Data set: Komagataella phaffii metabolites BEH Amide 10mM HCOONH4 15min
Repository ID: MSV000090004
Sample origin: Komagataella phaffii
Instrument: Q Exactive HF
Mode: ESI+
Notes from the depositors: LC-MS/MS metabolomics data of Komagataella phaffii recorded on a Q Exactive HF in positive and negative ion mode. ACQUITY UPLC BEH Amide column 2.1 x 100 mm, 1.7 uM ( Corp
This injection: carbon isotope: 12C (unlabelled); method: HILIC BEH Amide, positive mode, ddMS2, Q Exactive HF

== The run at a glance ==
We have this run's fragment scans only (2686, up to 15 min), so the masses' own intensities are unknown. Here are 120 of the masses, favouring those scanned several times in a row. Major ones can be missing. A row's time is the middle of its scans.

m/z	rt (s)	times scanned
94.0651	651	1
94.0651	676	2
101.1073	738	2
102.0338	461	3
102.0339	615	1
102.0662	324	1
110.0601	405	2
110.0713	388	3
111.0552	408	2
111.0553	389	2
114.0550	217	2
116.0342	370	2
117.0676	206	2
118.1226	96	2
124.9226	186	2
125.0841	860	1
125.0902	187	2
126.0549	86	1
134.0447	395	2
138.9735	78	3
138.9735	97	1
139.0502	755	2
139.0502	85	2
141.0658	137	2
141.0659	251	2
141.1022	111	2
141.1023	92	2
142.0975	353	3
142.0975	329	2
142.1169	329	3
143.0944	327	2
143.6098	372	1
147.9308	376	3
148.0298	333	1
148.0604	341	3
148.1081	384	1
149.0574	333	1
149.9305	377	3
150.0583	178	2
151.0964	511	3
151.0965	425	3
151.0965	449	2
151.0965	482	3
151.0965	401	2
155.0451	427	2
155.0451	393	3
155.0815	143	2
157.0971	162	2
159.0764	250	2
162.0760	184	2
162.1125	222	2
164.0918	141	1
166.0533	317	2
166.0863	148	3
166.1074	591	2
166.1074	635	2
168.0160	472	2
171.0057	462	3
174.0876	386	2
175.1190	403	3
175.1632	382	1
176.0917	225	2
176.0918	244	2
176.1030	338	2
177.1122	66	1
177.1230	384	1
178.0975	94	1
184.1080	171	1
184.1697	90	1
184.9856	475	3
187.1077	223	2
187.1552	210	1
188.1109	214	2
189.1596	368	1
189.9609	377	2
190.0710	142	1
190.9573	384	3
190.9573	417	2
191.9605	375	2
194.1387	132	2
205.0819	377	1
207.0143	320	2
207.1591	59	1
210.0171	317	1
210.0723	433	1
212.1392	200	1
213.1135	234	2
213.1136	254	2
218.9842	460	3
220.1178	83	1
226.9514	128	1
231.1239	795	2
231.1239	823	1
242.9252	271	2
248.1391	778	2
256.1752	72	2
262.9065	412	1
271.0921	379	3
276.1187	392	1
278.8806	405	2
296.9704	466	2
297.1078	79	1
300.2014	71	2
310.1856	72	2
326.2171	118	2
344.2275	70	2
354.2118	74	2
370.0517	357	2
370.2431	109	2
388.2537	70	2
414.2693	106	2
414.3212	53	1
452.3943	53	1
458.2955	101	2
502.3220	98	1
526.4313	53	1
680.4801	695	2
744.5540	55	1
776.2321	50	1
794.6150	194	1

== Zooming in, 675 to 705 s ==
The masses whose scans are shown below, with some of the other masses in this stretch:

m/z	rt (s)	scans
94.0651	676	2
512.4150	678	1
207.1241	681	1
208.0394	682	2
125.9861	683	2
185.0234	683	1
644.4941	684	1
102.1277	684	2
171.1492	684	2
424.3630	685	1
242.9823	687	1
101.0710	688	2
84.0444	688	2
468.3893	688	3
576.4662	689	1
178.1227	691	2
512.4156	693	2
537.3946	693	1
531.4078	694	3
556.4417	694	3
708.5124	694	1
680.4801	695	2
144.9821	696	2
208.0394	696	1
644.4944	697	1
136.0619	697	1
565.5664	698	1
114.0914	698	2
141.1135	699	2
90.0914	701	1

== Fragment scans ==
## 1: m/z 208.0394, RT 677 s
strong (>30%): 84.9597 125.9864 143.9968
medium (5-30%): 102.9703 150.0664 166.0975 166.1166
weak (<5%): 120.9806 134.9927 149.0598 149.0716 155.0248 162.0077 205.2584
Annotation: Probably not a sample metabolite as such: calcium adduct ion, CaC7H10N3O2+.

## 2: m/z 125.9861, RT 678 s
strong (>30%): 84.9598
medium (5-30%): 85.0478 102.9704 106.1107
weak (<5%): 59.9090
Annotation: Likely inorganic or metal-containing ion.

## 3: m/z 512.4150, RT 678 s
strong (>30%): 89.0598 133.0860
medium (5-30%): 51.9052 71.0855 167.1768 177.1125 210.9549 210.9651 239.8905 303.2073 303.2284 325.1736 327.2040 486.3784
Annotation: [M+NH4]+ of C26H54O8; a weak lead is Dodecylheptaglycol, CCCCCCCCCCCCOCCOCCOCCOCCOCCOCCOCCO or something close to it. A better scan would help confirm this.
Annotated peaks: m/z 71.0855 C5H11+ | m/z 89.0598 C4H9O2+ | m/z 133.0860 C6H13O3+ | m/z 177.1125 C8H17O4+

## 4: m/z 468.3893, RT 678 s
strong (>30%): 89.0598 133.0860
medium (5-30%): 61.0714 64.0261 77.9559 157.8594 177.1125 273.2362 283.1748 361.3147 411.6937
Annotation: Likely formula C24H50O7 ([M+NH4]+, ion C24H54NO7+). Class: Organooxygen compounds.
Chance of each structure for C24H50O7 [M+NH4]+: Hexaethylene glycol monododecyl ether, CCCCCCCCCCCCOCCOCCOCCOCCOCCOCCO 9% | CCCCCCCCCCC(C)OCCOCCOCCOCCOCCOCCO (in silico) 5% | CCCCCCCC(CCCC)OCCOCCOCCOCCOCCOCCO 4% | none of these 82%
Annotated peaks: m/z 283.1748 C12H27O7+

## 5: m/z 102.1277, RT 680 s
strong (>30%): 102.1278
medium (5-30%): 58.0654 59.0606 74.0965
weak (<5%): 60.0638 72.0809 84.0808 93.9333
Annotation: Likely formula C6H15N ([M+H]+, ion C6H16N+). Class: Organonitrogen compounds.
Chance of each structure for C6H15N [M+H]+: Triethylamine, CCN(CC)CC 35% | N,N-dimethylbutylamine, CCCCN(C)C 4% | hexylamine, CCCCCCN 3% | none of these 58%
Annotated peaks: m/z 58.0654 C3H8N+ | m/z 72.0809 C4H10N+ | m/z 74.0965 C4H12N+ | m/z 102.1278 C6H16N+ precursor

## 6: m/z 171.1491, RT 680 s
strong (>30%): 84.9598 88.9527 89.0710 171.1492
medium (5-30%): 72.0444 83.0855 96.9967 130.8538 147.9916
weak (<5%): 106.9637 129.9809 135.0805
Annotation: Likely formula C9H18N2O ([M+H]+, ion C9H19N2O+).
Chance of each structure for C9H18N2O [M+H]+: 3-Cyclohexyl-1,1-dimethylurea, CN(C)C(=O)NC1CCCCC1 25% | none of these 75%
Annotated peaks: m/z 72.0444 C3H6NO+ | m/z 83.0855 C6H11+ | m/z 89.0710 C3H9N2O+ | m/z 171.1492 C9H19N2O+ precursor

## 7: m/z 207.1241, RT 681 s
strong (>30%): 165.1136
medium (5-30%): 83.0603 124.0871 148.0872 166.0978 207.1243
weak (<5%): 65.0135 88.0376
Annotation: Likely formula C10H14N4O ([M+H]+, ion C10H15N4O+).
Annotated peaks: m/z 83.0603 C4H7N2+ | m/z 124.0871 C6H10N3+ | m/z 148.0872 C8H10N3+ | m/z 165.1136 C8H13N4+ | m/z 166.0978 C8H12N3O+ | m/z 207.1243 C10H15N4O+ precursor

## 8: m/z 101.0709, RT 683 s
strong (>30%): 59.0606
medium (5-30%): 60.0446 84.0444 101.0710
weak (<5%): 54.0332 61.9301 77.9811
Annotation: Likely formula C4H8N2O ([M+H]+, ion C4H9N2O+).
Chance of each structure for C4H8N2O [M+H]+: N-(methyliminomethyl)acetamide, CN=CNC(C)=O 8% | N-(1-aminoethylidene)acetamide, CC(=O)N=C(C)N 6% | none of these 86%
Annotated peaks: m/z 59.0606 C2H7N2+ | m/z 60.0446 C2H6NO+ | m/z 84.0444 C4H6NO+ | m/z 101.0710 C4H9N2O+ precursor

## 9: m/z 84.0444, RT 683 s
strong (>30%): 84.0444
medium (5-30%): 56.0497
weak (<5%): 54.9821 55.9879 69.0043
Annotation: Likely formula C4H5NO ([M+H]+, ion C4H6NO+).

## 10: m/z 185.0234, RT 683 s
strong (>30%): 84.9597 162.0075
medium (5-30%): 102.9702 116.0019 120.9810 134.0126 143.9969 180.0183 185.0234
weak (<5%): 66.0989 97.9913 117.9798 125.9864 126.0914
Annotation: Probably not a sample metabolite as such: calcium adduct ion, CaC5H9N2O3+.

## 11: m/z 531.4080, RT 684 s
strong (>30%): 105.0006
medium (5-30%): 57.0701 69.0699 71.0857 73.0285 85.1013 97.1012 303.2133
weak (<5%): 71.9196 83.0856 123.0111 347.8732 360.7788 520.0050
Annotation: [M+H]+ of C30H58O5S; probably CCCCCCCCCCCCOC(=O)CCSCCC(=O)OCCCCCCC(O)CCCCC or a near isomer.
Annotated peaks: m/z 57.0701 C4H9+ | m/z 69.0699 C5H9+ | m/z 71.0857 C5H11+ | m/z 73.0285 C3H5O2+ | m/z 85.1013 C6H13+ | m/z 97.1012 C7H13+ | m/z 105.0006 C3H5O2S+ | m/z 123.0111 C3H7O3S+

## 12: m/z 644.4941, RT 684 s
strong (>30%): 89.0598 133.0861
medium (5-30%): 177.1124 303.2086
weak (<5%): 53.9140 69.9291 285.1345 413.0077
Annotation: Likely formula C32H66O11 ([M+NH4]+, ion C32H70NO11+).
Chance of each structure for C32H66O11 [M+NH4]+: CCCCCCCCCCCCOCCOCCOCCOCCOCCOCCOCCOCCOCCOCCO 20% | CC(C)CC(C)CC(CC(C)C)OCCOCCOCCOCCOCCOCCOCCOCCOCCOCCO 6% | CCCCCCCCCCC(C)OCCOCCOCCOCCOCCOCCOCCOCCOCCOCCO (in silico) 4% | none of these 70%
Annotated peaks: m/z 89.0598 C4H9O2+ | m/z 133.0861 C6H13O3+ | m/z 177.1124 C8H17O4+

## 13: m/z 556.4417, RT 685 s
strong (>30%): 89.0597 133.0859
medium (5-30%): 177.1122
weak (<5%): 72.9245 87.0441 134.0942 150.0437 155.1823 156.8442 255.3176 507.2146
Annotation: [M+NH4]+ of C28H58O9; a weak lead is Octaethylene glycol monododecyl ether, CCCCCCCCCCCCOCCOCCOCCOCCOCCOCCOCCOCCO or something close to it.
Chance of each structure for C28H58O9 [M+NH4]+: Octaethylene glycol monododecyl ether, CCCCCCCCCCCCOCCOCCOCCOCCOCCOCCOCCOCCO 41% | none of these 59%
Annotated peaks: m/z 89.0597 C4H9O2+ | m/z 133.0859 C6H13O3+ | m/z 177.1122 C8H17O4+

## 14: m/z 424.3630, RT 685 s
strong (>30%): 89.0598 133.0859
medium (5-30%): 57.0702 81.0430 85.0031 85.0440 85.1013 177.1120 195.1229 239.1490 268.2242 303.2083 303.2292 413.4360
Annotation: [M+NH4]+ of C22H46O6; probably Laureth-5, CCCCCCCCCCCCOCCOCCOCCOCCOCCO or a near isomer. Class: Organooxygen compounds.
Chance of each structure for C22H46O6 [M+NH4]+: Laureth-5, CCCCCCCCCCCCOCCOCCOCCOCCOCCO 33% | CCCCCCCCCCC(C)OCCOCCOCCOCCOCCO 6% | none of these 61%
Annotated peaks: m/z 57.0702 C4H9+ | m/z 85.1013 C6H13+ | m/z 195.1229 C8H19O5+ | m/z 239.1490 C10H23O6+

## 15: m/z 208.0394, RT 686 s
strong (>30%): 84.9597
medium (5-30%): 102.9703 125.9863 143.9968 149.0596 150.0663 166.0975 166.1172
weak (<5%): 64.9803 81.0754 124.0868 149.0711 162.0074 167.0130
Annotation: Likely inorganic or metal-containing ion.

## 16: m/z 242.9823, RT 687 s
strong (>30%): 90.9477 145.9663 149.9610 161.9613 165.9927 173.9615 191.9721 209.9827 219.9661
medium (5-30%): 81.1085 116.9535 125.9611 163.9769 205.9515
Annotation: Likely inorganic or metal-containing ion.

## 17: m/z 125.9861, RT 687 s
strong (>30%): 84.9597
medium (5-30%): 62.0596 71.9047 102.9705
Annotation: Likely inorganic or metal-containing ion.

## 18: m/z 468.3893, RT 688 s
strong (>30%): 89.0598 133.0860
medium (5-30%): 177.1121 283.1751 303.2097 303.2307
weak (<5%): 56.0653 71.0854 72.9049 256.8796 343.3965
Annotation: Likely formula C24H50O7 ([M+NH4]+, ion C24H54NO7+). Class: Organooxygen compounds.
Chance of each structure for C24H50O7 [M+NH4]+: Hexaethylene glycol monododecyl ether, CCCCCCCCCCCCOCCOCCOCCOCCOCCOCCO 9% | CCCCCCCCCCC(C)OCCOCCOCCOCCOCCOCCO (in silico) 5% | CCCCCCCC(CCCC)OCCOCCOCCOCCOCCOCCO 4% | none of these 82%
Annotated peaks: m/z 71.0854 C5H11+ | m/z 283.1751 C12H27O7+

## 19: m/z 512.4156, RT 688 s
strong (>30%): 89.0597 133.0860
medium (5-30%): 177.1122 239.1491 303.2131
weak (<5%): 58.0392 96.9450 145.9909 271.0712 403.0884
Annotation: [M+NH4]+ of C26H54O8; a weak lead is Dodecylheptaglycol, CCCCCCCCCCCCOCCOCCOCCOCCOCCOCCOCCO or something close to it.
Chance of each structure for C26H54O8 [M+NH4]+: Dodecylheptaglycol, CCCCCCCCCCCCOCCOCCOCCOCCOCCOCCOCCO 33% | none of these 67%
Annotated peaks: m/z 89.0597 C4H9O2+ | m/z 133.0860 C6H13O3+ | m/z 177.1122 C8H17O4+ | m/z 239.1491 C10H23O6+

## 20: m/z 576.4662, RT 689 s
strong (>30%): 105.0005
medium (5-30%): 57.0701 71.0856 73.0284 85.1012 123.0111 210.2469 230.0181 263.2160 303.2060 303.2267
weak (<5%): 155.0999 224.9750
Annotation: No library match. Candidate ion formulas, none certain: C32H66NO5S+ 0.10. Fragments with one fitting formula: 85.1012 C6H13+, 73.0284 C3H5O2+, 71.0856 C5H11+, 57.0701 C4H9+.

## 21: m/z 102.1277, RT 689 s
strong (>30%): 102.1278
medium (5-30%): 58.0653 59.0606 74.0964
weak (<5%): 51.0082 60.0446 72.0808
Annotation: Likely Triethylamine, CCN(CC)CC (C6H15N, [M+H]+).
Chance of each structure for C6H15N [M+H]+: Triethylamine, CCN(CC)CC 80% | none of these 20%
Annotated peaks: m/z 58.0653 C3H8N+ | m/z 72.0808 C4H10N+ | m/z 74.0964 C4H12N+ | m/z 102.1278 C6H16N+ precursor

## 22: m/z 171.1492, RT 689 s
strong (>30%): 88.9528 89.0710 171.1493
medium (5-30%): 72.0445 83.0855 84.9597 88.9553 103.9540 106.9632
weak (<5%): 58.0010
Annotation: [M+H]+ of C9H18N2O; best candidate, uncertain: 3-Cyclohexyl-1,1-dimethylurea, CN(C)C(=O)NC1CCCCC1.
Chance of each structure for C9H18N2O [M+H]+: 3-Cyclohexyl-1,1-dimethylurea, CN(C)C(=O)NC1CCCCC1 53% | none of these 47%
Annotated peaks: m/z 72.0445 C3H6NO+ | m/z 83.0855 C6H11+ | m/z 89.0710 C3H9N2O+ | m/z 171.1493 C9H19N2O+ precursor

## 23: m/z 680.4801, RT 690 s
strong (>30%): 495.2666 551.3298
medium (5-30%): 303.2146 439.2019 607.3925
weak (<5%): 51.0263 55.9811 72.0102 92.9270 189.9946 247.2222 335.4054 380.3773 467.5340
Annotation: [M+NH4]+ of C42H63O4P; a weak lead is Tris(2,4-di-tert-butylphenyl)phosphate, CC(C)(C)c1ccc(OP(=O)(Oc2ccc(C(C)(C)C)cc2C(C)(C)C)Oc2ccc(C(C)(C)C)cc2C(C)(C)C)c(C(C)(C)C)c1 or something close to it. Class: Organic phosphoric acids and derivatives.
Chance of each structure for C42H63O4P [M+NH4]+: Tris(2,4-di-tert-butylphenyl)phosphate, CC(C)(C)c1ccc(OP(=O)(Oc2ccc(C(C)(C)C)cc2C(C)(C)C)Oc2ccc(C(C)(C)C)cc2C(C)(C)C)c(C(C)(C)C)c1 41% | none of these 59%
Annotated peaks: m/z 495.2666 C30H40O4P+ | m/z 551.3298 C34H48O4P+ | m/z 607.3925 C38H56O4P+

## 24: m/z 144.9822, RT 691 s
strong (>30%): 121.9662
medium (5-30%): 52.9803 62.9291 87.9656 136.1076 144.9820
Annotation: Likely inorganic or metal-containing ion.

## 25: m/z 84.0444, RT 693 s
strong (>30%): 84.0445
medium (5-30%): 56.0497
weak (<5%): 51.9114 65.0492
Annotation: Likely formula C4H5NO ([M+H]+, ion C4H6NO+).
Annotated peaks: m/z 56.0497 C3H6N+ | m/z 84.0445 C4H6NO+ precursor

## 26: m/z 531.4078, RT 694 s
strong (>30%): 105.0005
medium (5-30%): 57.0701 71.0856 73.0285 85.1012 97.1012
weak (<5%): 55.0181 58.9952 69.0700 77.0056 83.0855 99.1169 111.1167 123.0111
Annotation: [M+H]+ of C30H58O5S; probably CCCCCCCCCCCCOC(=O)CCSCCC(=O)OCCCCCCC(O)CCCCC or a near isomer.
Annotated peaks: m/z 57.0701 C4H9+ | m/z 69.0700 C5H9+ | m/z 71.0856 C5H11+ | m/z 73.0285 C3H5O2+ | m/z 77.0056 C2H5OS+ | m/z 85.1012 C6H13+ | m/z 97.1012 C7H13+ | m/z 105.0005 C3H5O2S+ | m/z 123.0111 C3H7O3S+

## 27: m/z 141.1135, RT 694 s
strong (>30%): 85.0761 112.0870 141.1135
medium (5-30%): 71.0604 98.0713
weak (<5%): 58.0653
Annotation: [M+H]+ of Methenamine (C6H12N4); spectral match. C1N2CN3CN1CN(C2)C3.
Annotated peaks: m/z 58.0653 C3H8N+ | m/z 71.0604 C3H7N2+ | m/z 85.0761 C4H9N2+ | m/z 98.0713 C4H8N3+ | m/z 112.0870 C5H10N3+ | m/z 141.1135 C6H13N4+ precursor

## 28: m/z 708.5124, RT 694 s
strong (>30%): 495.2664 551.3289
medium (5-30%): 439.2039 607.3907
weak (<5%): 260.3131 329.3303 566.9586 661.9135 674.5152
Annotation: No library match. Candidate ion formulas, none certain: C44H71NO4P+ 0.10.

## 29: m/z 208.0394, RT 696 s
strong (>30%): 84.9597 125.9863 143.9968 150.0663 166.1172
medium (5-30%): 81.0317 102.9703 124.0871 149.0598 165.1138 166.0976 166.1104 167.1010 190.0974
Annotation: Likely inorganic or metal-containing ion.

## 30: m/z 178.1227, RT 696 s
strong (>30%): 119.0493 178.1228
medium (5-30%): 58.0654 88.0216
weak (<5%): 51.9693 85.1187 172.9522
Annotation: Ion formula C11H16NO+; adduct and structure open.
Chance of each structure for C11H16NO [M]+: (3-formylphenyl)methyl-trimethylazanium, C[N+](C)(C)Cc1cccc(C=O)c1 17% | (2-formylphenyl)methyl-trimethylazanium, C[N+](C)(C)Cc1ccccc1C=O 17% | trimethyl(phenacyl)azanium, C[N+](C)(C)CC(=O)c1ccccc1 16% | (4-formylphenyl)methyl-trimethylazanium, C[N+](C)(C)Cc1ccc(C=O)cc1 4% | none of these 46%
Annotated peaks: m/z 58.0654 C3H8N+ | m/z 119.0493 C8H7O+ | m/z 178.1228 C11H16NO+ precursor

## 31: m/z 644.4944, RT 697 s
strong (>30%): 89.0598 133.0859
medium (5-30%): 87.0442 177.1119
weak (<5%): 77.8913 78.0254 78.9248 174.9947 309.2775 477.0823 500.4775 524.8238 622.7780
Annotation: Likely formula C32H66O11 ([M+NH4]+, ion C32H70NO11+).
Chance of each structure for C32H66O11 [M+NH4]+: CCCCCCCCCCCCOCCOCCOCCOCCOCCOCCOCCOCCOCCOCCO 20% | CC(C)CC(C)CC(CC(C)C)OCCOCCOCCOCCOCCOCCOCCOCCOCCOCCO 6% | CCCCCCCCCCC(C)OCCOCCOCCOCCOCCOCCOCCOCCOCCOCCO (in silico) 4% | none of these 70%
Annotated peaks: m/z 87.0442 C4H7O2+ | m/z 89.0598 C4H9O2+ | m/z 133.0859 C6H13O3+ | m/z 177.1119 C8H17O4+

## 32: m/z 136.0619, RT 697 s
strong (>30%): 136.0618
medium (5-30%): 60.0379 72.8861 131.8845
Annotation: Tentative composition C5H6N5+.

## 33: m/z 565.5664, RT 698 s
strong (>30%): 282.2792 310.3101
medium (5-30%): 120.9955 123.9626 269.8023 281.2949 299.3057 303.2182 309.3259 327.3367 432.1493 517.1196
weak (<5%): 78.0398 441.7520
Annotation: [M+H]+ of C36H72N2O2; probably N-[2-(hexadecanoylamino)ethyl]octadecanamide, CCCCCCCCCCCCCCCCCC(=O)NCCNC(=O)CCCCCCCCCCCCCCC or a near isomer.
Annotated peaks: m/z 281.2949 C18H37N2+ | m/z 282.2792 C18H36NO+ | m/z 299.3057 C18H39N2O+ | m/z 309.3259 C20H41N2+ | m/z 310.3101 C20H40NO+ | m/z 327.3367 C20H43N2O+

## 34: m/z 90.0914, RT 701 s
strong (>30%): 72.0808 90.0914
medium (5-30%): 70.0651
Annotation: [M+H]+ of C4H11NO; a weak lead is Dimethylethanolamine, CN(C)CCO or something close to it. Class: Organonitrogen compounds.
Chance of each structure for C4H11NO [M+H]+: Dimethylethanolamine, CN(C)CCO 45% | none of these 55%
Annotated peaks: m/z 72.0808 C4H10N+ | m/z 90.0914 C4H12NO+ precursor

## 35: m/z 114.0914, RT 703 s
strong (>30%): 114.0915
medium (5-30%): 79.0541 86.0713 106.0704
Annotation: Ion formula C6H12NO+; adduct and structure open.

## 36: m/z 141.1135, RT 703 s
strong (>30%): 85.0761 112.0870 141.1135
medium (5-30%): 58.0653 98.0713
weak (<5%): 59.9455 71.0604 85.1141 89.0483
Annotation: Neutral formula C6H12N4 ([M+H]+); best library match Methenamine, SMILES C1N2CN3CN1CN(C2)C3.
Annotated peaks: m/z 58.0653 C3H8N+ | m/z 71.0604 C3H7N2+ | m/z 85.0761 C4H9N2+ | m/z 98.0713 C4H8N3+ | m/z 112.0870 C5H10N3+ | m/z 141.1135 C6H13N4+ precursor

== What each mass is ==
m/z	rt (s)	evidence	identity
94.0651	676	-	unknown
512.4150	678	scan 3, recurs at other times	tentatively Dodecylheptaglycol or an isomer, C26H54O8 [M+NH4]+, usually a lab contaminant (perhaps background, or a peak's tail)
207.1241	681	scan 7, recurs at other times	probably C10H14N4O [M+H]+ (perhaps background, or a peak's tail)
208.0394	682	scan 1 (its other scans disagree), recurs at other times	probably a calcium adduct ion (perhaps background, or a peak's tail)
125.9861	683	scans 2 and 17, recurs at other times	probably an inorganic or metal-containing ion (perhaps background, or a peak's tail)
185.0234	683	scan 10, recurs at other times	probably a calcium adduct ion (perhaps background, or a peak's tail)
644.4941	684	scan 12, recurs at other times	probably C32H66O11 [M+NH4]+ (perhaps background, or a peak's tail)
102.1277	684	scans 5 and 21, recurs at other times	likely Triethylamine, C6H15N [M+H]+, usually a lab contaminant (perhaps background, or a peak's tail)
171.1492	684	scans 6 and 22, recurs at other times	tentatively 3-Cyclohexyl-1,1-dimethylurea, C9H18N2O [M+H]+ (perhaps background, or a peak's tail)
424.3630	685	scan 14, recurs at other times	likely Laureth-5 or an isomer, C22H46O6 [M+NH4]+, usually a lab contaminant (perhaps background, or a peak's tail)
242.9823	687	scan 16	probably an inorganic or metal-containing ion
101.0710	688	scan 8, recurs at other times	probably C4H8N2O [M+H]+ (perhaps background, or a peak's tail)
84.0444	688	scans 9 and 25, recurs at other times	probably C4H5NO [M+H]+ (perhaps background, or a peak's tail)
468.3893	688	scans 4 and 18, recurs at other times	probably C24H50O7 [M+NH4]+ (perhaps background, or a peak's tail)
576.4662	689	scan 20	unknown
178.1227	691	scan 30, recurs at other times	C11H16NO+ (perhaps background, or a peak's tail)
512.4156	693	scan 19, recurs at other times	tentatively Dodecylheptaglycol or an isomer, C26H54O8 [M+NH4]+, usually a lab contaminant (perhaps background, or a peak's tail)
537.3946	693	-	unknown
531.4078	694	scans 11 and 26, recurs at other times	likely CCCCCCCCCCCCOC(=O)CCSCCC(=O)OCCCCCCC(O)CCCCC or an isomer, C30H58O5S [M+H]+, usually a lab contaminant (perhaps background, or a peak's tail)
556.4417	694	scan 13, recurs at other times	tentatively Octaethylene glycol monododecyl ether or an isomer, C28H58O9 [M+NH4]+, usually a lab contaminant (perhaps background, or a peak's tail)
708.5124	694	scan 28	unknown
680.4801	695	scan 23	tentatively Tris(2,4-di-tert-butylphenyl)phosphate or an isomer, C42H63O4P [M+NH4]+, usually a lab contaminant
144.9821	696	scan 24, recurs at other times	probably an inorganic or metal-containing ion (perhaps background, or a peak's tail)
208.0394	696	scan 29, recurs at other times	probably an inorganic or metal-containing ion (perhaps background, or a peak's tail)
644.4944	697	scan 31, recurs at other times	probably C32H66O11 [M+NH4]+ (perhaps background, or a peak's tail)
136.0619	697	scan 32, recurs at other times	tentatively C5H6N5+ (perhaps background, or a peak's tail)
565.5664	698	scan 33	likely N-[2-(hexadecanoylamino)ethyl]octadecanamide or an isomer, C36H72N2O2 [M+H]+, usually a lab contaminant
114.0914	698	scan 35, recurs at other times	probably C6H12NO+ (perhaps background, or a peak's tail)
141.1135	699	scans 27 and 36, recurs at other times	putatively Methenamine, C6H12N4 [M+H]+, usually a lab contaminant (perhaps background, or a peak's tail)
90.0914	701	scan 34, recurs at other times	tentatively Dimethylethanolamine or an isomer, C4H11NO [M+H]+ (perhaps background, or a peak's tail)